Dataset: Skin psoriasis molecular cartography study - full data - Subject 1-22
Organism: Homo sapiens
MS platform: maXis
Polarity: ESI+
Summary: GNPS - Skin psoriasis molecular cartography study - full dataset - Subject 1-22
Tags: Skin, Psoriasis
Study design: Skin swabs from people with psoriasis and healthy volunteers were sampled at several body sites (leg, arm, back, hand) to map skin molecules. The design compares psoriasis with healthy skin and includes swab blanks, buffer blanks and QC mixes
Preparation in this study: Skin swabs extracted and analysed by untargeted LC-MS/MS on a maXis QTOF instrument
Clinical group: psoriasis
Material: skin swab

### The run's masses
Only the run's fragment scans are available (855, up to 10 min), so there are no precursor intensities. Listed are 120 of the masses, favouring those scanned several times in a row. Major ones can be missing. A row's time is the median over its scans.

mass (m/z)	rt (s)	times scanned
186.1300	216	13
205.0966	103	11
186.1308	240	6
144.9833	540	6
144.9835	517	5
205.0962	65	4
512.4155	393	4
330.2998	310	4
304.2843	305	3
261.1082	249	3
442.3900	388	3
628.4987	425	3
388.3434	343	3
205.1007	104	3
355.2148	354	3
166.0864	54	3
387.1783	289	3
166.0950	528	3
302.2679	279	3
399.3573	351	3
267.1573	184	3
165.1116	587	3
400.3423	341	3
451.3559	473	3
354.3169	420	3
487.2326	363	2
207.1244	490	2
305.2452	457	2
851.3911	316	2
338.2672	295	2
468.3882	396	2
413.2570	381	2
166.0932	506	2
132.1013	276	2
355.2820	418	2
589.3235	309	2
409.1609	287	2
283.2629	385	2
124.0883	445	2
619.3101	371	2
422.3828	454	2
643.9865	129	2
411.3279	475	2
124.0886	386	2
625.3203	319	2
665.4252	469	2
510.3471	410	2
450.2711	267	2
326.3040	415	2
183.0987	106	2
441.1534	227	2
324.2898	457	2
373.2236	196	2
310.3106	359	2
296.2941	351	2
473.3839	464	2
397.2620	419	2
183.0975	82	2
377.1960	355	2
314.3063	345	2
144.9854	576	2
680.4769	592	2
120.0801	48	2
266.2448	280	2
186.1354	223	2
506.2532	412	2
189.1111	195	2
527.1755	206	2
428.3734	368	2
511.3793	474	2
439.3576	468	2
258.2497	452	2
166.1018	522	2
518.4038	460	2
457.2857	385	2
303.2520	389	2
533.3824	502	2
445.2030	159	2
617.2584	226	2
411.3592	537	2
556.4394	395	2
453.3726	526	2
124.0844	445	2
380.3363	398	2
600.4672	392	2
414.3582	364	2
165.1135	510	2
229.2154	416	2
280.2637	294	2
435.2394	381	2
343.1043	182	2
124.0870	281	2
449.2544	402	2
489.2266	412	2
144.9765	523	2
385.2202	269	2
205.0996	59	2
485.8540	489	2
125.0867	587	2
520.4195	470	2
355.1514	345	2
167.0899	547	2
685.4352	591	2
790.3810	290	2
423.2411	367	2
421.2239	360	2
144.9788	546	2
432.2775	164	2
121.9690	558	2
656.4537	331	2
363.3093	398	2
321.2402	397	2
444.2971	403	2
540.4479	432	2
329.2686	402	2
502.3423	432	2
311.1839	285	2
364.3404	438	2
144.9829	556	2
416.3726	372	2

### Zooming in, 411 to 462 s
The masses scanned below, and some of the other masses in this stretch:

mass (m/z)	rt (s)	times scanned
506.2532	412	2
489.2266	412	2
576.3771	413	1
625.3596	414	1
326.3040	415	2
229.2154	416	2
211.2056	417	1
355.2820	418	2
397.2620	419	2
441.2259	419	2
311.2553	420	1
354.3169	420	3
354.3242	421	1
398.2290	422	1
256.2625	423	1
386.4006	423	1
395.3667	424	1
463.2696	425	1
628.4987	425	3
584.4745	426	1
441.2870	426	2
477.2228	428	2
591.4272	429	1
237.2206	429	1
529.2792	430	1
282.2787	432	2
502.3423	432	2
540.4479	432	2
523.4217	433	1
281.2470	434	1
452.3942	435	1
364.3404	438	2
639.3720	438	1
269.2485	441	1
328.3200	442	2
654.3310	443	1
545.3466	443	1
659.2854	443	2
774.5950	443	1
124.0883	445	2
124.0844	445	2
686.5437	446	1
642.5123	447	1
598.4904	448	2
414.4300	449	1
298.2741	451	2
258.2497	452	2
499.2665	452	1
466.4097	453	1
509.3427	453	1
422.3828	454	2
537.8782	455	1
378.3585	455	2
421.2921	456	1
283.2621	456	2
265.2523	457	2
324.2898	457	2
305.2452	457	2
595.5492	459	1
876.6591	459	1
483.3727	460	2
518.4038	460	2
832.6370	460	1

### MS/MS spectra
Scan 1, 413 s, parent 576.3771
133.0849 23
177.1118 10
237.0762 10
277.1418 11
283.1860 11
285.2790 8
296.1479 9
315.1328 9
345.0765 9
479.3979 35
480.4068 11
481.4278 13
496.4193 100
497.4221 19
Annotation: Best ion formula, uncertain: C26H58NO10S+. This ion alone may not settle the call.

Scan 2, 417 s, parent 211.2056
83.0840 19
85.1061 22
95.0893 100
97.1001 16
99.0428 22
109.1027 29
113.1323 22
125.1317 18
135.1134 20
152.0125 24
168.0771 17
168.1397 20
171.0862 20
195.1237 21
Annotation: Best ion formula, uncertain: C14H27O+. Some main peaks are unassigned, so the spectrum may be mixed.

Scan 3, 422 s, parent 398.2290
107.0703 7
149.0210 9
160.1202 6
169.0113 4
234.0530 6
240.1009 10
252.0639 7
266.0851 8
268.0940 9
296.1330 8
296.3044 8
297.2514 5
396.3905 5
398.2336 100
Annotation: Composition C24H32NO4+; not identified further. A better scan would help confirm this.

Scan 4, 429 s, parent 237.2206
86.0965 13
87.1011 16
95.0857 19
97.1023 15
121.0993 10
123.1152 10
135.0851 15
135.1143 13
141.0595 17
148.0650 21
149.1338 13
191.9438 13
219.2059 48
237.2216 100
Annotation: By mass alone: 97.1023 C7H13+, 95.0857 C7H11+.

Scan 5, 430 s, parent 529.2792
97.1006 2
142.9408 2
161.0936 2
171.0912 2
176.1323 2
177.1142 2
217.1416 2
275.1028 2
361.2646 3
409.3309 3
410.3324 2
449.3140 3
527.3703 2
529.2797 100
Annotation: Losses from the precursor: HPO3 to 449.3140. By mass alone: 171.0912 C11H11N2+, 97.1006 C7H13+.

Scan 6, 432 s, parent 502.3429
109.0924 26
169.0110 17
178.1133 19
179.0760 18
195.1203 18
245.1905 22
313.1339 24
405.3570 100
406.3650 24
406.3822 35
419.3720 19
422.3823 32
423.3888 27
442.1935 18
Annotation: Best ion formula, uncertain: C23H52NO8S+. A better scan would help confirm this.

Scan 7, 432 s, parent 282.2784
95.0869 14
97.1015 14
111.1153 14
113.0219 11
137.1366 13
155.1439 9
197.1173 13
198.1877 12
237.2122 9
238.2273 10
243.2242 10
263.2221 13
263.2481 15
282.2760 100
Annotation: By mass alone: 155.1439 C10H19O+, 97.1015 C7H13+.

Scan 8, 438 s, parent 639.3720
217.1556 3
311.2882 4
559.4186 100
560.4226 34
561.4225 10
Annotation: Ion C29H60NaO11S+, likely [M+Na]+ of C29H60O11S; structure open. Confidence 0.85. Likely class: Organic sulfuric acids and derivatives.
Fragment ions: 559.4186: C29H60NaO8+ (loss of SO3)
Chance of each structure for C29H60O11S [M+Na]+: 0.20 CCCCCCCCCCCCCCCOCCOCCOCCOCCOCCOCCOCCOS(=O)(=O)O (in silico) | 0.80 none of these

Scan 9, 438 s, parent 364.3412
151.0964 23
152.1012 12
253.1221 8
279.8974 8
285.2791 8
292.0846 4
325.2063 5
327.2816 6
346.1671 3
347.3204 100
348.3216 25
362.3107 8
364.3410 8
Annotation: Best ion formula, uncertain: C20H46NO4+. This ion alone may not settle the call. Some main peaks are unassigned, so the spectrum may be mixed.

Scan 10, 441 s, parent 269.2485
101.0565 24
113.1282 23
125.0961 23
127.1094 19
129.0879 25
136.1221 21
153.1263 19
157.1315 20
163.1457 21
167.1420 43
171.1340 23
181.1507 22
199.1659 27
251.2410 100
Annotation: Best ion formula, uncertain: C17H33O2+. Some main peaks are unassigned, so the spectrum may be mixed.

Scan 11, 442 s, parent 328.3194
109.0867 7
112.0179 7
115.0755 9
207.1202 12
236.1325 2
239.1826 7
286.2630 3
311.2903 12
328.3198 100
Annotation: Best ion formula, uncertain: C20H42NO2+. A better scan would help confirm this.

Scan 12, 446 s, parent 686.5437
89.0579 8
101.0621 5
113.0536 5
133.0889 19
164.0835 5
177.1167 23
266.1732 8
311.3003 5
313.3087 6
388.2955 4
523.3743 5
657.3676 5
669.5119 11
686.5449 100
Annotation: Best ion formula, uncertain: C35H76NO11+.

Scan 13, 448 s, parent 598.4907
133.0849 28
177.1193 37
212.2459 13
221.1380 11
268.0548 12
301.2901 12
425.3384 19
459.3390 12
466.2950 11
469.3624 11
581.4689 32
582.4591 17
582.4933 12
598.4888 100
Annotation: Best ion formula, uncertain: C31H68NO9+. A better scan would help confirm this.

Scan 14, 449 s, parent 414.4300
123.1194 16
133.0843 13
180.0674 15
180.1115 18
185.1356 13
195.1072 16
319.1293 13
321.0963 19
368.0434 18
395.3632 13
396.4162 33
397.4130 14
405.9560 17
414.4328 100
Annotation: Best ion formula, uncertain: C26H56NO2+. Some main peaks are unassigned, so the spectrum may be mixed.

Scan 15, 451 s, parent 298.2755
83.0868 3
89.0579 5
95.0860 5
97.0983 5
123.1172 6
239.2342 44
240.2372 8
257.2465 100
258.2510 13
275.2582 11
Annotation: Composition C18H36NO2+; not identified further. A better scan would help confirm this. Confidence 0.92.
Fragment ions: 95.0860: C7H11+ | 123.1172: C9H15+ (loss of C9H21NO2) | 257.2465: C16H33O2+ (loss of C2H3N)

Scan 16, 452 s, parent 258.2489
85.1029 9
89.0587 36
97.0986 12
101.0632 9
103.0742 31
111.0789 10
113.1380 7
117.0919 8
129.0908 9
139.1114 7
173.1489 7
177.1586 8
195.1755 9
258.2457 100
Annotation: No confident match or formula.

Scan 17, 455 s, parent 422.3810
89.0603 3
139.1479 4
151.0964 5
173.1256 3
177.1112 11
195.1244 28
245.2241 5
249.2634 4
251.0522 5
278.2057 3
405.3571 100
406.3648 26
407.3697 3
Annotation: Best ion formula, uncertain: C23H52NO5+. A better scan would help confirm this. Confidence 0.73.
Fragment ions: 139.1479: C10H19+ | 151.0964: C6H15O4+ | 405.3571: C23H49O5+ (loss of NH3)
Chance of each structure for C23H48O5 [M+NH4]+: 0.24 2-[2-[2-(2-pentadecoxyethoxy)ethoxy]ethoxy]ethanol, CCCCCCCCCCCCCCCOCCOCCOCCOCCO | 0.76 none of these

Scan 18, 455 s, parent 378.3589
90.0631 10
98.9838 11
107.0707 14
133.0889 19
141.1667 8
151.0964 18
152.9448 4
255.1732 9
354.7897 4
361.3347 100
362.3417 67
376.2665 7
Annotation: Composition C21H48NO4+; not identified further. A better scan would help confirm this.

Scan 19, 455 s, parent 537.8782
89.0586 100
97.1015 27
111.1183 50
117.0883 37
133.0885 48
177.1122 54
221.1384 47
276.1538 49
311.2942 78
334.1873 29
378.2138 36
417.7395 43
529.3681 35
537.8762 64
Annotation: By mass alone: 97.1015 C7H13+, 89.0586 C4H9O2+. Possible markers: 89.0586 (polyethylene glycol unit).

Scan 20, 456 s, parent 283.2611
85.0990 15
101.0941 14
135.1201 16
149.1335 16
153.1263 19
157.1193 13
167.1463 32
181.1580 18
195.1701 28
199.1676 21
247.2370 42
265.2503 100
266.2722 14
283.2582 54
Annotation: Losses from the precursor: H2O to 265.2503.

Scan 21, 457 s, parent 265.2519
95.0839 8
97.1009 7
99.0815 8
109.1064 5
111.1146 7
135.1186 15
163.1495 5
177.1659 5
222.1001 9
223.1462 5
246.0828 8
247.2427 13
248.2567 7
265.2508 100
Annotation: Ion C18H33O+, likely [M+H]+ of C18H32O; structure open.

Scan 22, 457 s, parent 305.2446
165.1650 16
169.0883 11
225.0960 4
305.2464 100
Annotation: Best ion formula, uncertain: C20H33O2+. A better scan would help confirm this.

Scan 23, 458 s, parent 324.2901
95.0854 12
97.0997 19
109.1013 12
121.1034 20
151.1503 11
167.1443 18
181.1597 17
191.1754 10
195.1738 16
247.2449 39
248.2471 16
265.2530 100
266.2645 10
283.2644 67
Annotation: Best ion formula, uncertain: C20H38NO2+. A better scan would help confirm this. Confidence 0.85.
Fragment ions: 95.0854: C7H11+ | 109.1013: C8H13+ | 181.1597: C12H21O+ (loss of C8H17NO) | 195.1738: C13H23O+ (loss of C7H15NO) | 265.2530: C18H33O+ (loss of C2H5NO) | 283.2644: C18H35O2+ (loss of C2H3N)

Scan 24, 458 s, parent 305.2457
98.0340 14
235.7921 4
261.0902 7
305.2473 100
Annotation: Ion C18H34NaO2+, likely [M+Na]+ of C18H34O2; structure open. This ion alone may not settle the call. Confidence 0.82.

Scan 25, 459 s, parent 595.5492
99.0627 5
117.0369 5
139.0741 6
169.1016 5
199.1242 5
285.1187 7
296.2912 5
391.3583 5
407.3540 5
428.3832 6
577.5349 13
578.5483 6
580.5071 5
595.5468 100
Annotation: By mass alone: 169.1016 C13H13+.

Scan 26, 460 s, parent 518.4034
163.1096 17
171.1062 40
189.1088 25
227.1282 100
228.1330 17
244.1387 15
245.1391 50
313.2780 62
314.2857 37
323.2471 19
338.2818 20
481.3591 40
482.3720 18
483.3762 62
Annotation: Composition C28H56NO7+; not identified further. A better scan would help confirm this. Some main peaks are unassigned, so the spectrum may be mixed.

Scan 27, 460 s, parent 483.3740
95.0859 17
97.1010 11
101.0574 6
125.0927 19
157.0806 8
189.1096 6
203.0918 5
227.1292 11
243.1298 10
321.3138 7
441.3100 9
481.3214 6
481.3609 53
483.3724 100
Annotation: By mass alone: 97.1010 C7H13+, 95.0859 C7H11+.

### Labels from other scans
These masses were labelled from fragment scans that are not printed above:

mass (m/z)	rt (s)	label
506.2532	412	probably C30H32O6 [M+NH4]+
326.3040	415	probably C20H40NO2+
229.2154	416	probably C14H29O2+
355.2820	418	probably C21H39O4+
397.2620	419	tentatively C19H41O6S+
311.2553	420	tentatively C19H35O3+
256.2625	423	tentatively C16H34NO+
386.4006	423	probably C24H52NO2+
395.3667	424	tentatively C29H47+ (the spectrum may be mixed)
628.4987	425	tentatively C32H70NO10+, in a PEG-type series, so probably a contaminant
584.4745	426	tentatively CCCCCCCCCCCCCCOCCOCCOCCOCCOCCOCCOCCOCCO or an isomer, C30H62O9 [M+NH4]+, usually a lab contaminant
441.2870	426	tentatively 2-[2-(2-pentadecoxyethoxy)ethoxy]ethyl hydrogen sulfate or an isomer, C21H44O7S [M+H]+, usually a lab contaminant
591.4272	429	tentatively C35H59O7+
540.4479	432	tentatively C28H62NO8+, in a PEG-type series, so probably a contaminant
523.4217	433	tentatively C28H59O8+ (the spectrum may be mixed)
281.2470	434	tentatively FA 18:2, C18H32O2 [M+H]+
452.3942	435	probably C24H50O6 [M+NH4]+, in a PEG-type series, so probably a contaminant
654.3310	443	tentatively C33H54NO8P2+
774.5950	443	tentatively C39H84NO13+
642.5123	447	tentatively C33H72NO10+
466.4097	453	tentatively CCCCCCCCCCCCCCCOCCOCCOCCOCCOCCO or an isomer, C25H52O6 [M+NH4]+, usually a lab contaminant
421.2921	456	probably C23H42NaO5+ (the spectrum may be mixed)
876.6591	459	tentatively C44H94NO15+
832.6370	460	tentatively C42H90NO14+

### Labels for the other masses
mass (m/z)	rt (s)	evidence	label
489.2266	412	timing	probably [M+H]+ of the molecule that gives 506.2532 (C30H32O6)
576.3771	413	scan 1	tentatively C26H58NO10S+
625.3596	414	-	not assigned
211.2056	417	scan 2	tentatively C14H27O+ (the spectrum may be mixed)
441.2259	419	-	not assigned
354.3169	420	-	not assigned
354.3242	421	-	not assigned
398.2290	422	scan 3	probably C24H32NO4+
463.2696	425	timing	probably [M+Na]+ of the molecule that gives 441.2870 (C21H44O7S), usually a lab contaminant
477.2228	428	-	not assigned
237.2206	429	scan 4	not assigned
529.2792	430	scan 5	not assigned
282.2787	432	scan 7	not assigned
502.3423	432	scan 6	tentatively C23H52NO8S+
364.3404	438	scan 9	tentatively C20H46NO4+ (the spectrum may be mixed)
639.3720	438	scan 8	probably C29H60O11S [M+Na]+
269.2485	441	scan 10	tentatively C17H33O2+ (the spectrum may be mixed)
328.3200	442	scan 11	tentatively C20H42NO2+
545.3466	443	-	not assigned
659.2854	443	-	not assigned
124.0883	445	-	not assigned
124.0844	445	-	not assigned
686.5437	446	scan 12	tentatively C35H76NO11+
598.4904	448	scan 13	tentatively C31H68NO9+
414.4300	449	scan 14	tentatively C26H56NO2+ (the spectrum may be mixed)
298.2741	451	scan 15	probably C18H36NO2+
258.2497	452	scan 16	not assigned
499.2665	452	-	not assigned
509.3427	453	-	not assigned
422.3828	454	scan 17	tentatively C23H52NO5+
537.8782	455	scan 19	not assigned
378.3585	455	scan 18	probably C21H48NO4+
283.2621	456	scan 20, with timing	probably [M+H]+ of the molecule that gives 305.2452 (C18H34O2)
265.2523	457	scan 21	probably C18H32O [M+H]+
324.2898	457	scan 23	tentatively C20H38NO2+
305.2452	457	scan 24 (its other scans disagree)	probably C18H34O2 [M+Na]+
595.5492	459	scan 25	not assigned
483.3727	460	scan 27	not assigned
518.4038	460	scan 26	probably C28H56NO7+ (the spectrum may be mixed)

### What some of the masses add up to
- At 412 s, 2 masses probably come from one molecule, C30H32O6: 506.2532 [M+NH4]+ and 489.2266 [M+H]+.
- At 426 s, 2 masses probably come from one molecule, tentatively 2-[2-(2-pentadecoxyethoxy)ethoxy]ethyl hydrogen sulfate or an isomer (C21H44O7S), usually a lab contaminant: 441.2870 [M+H]+ and 463.2696 [M+Na]+.
- At 457 s, 2 masses probably come from one molecule, C18H34O2: 305.2452 [M+Na]+ and 283.2621 [M+H]+.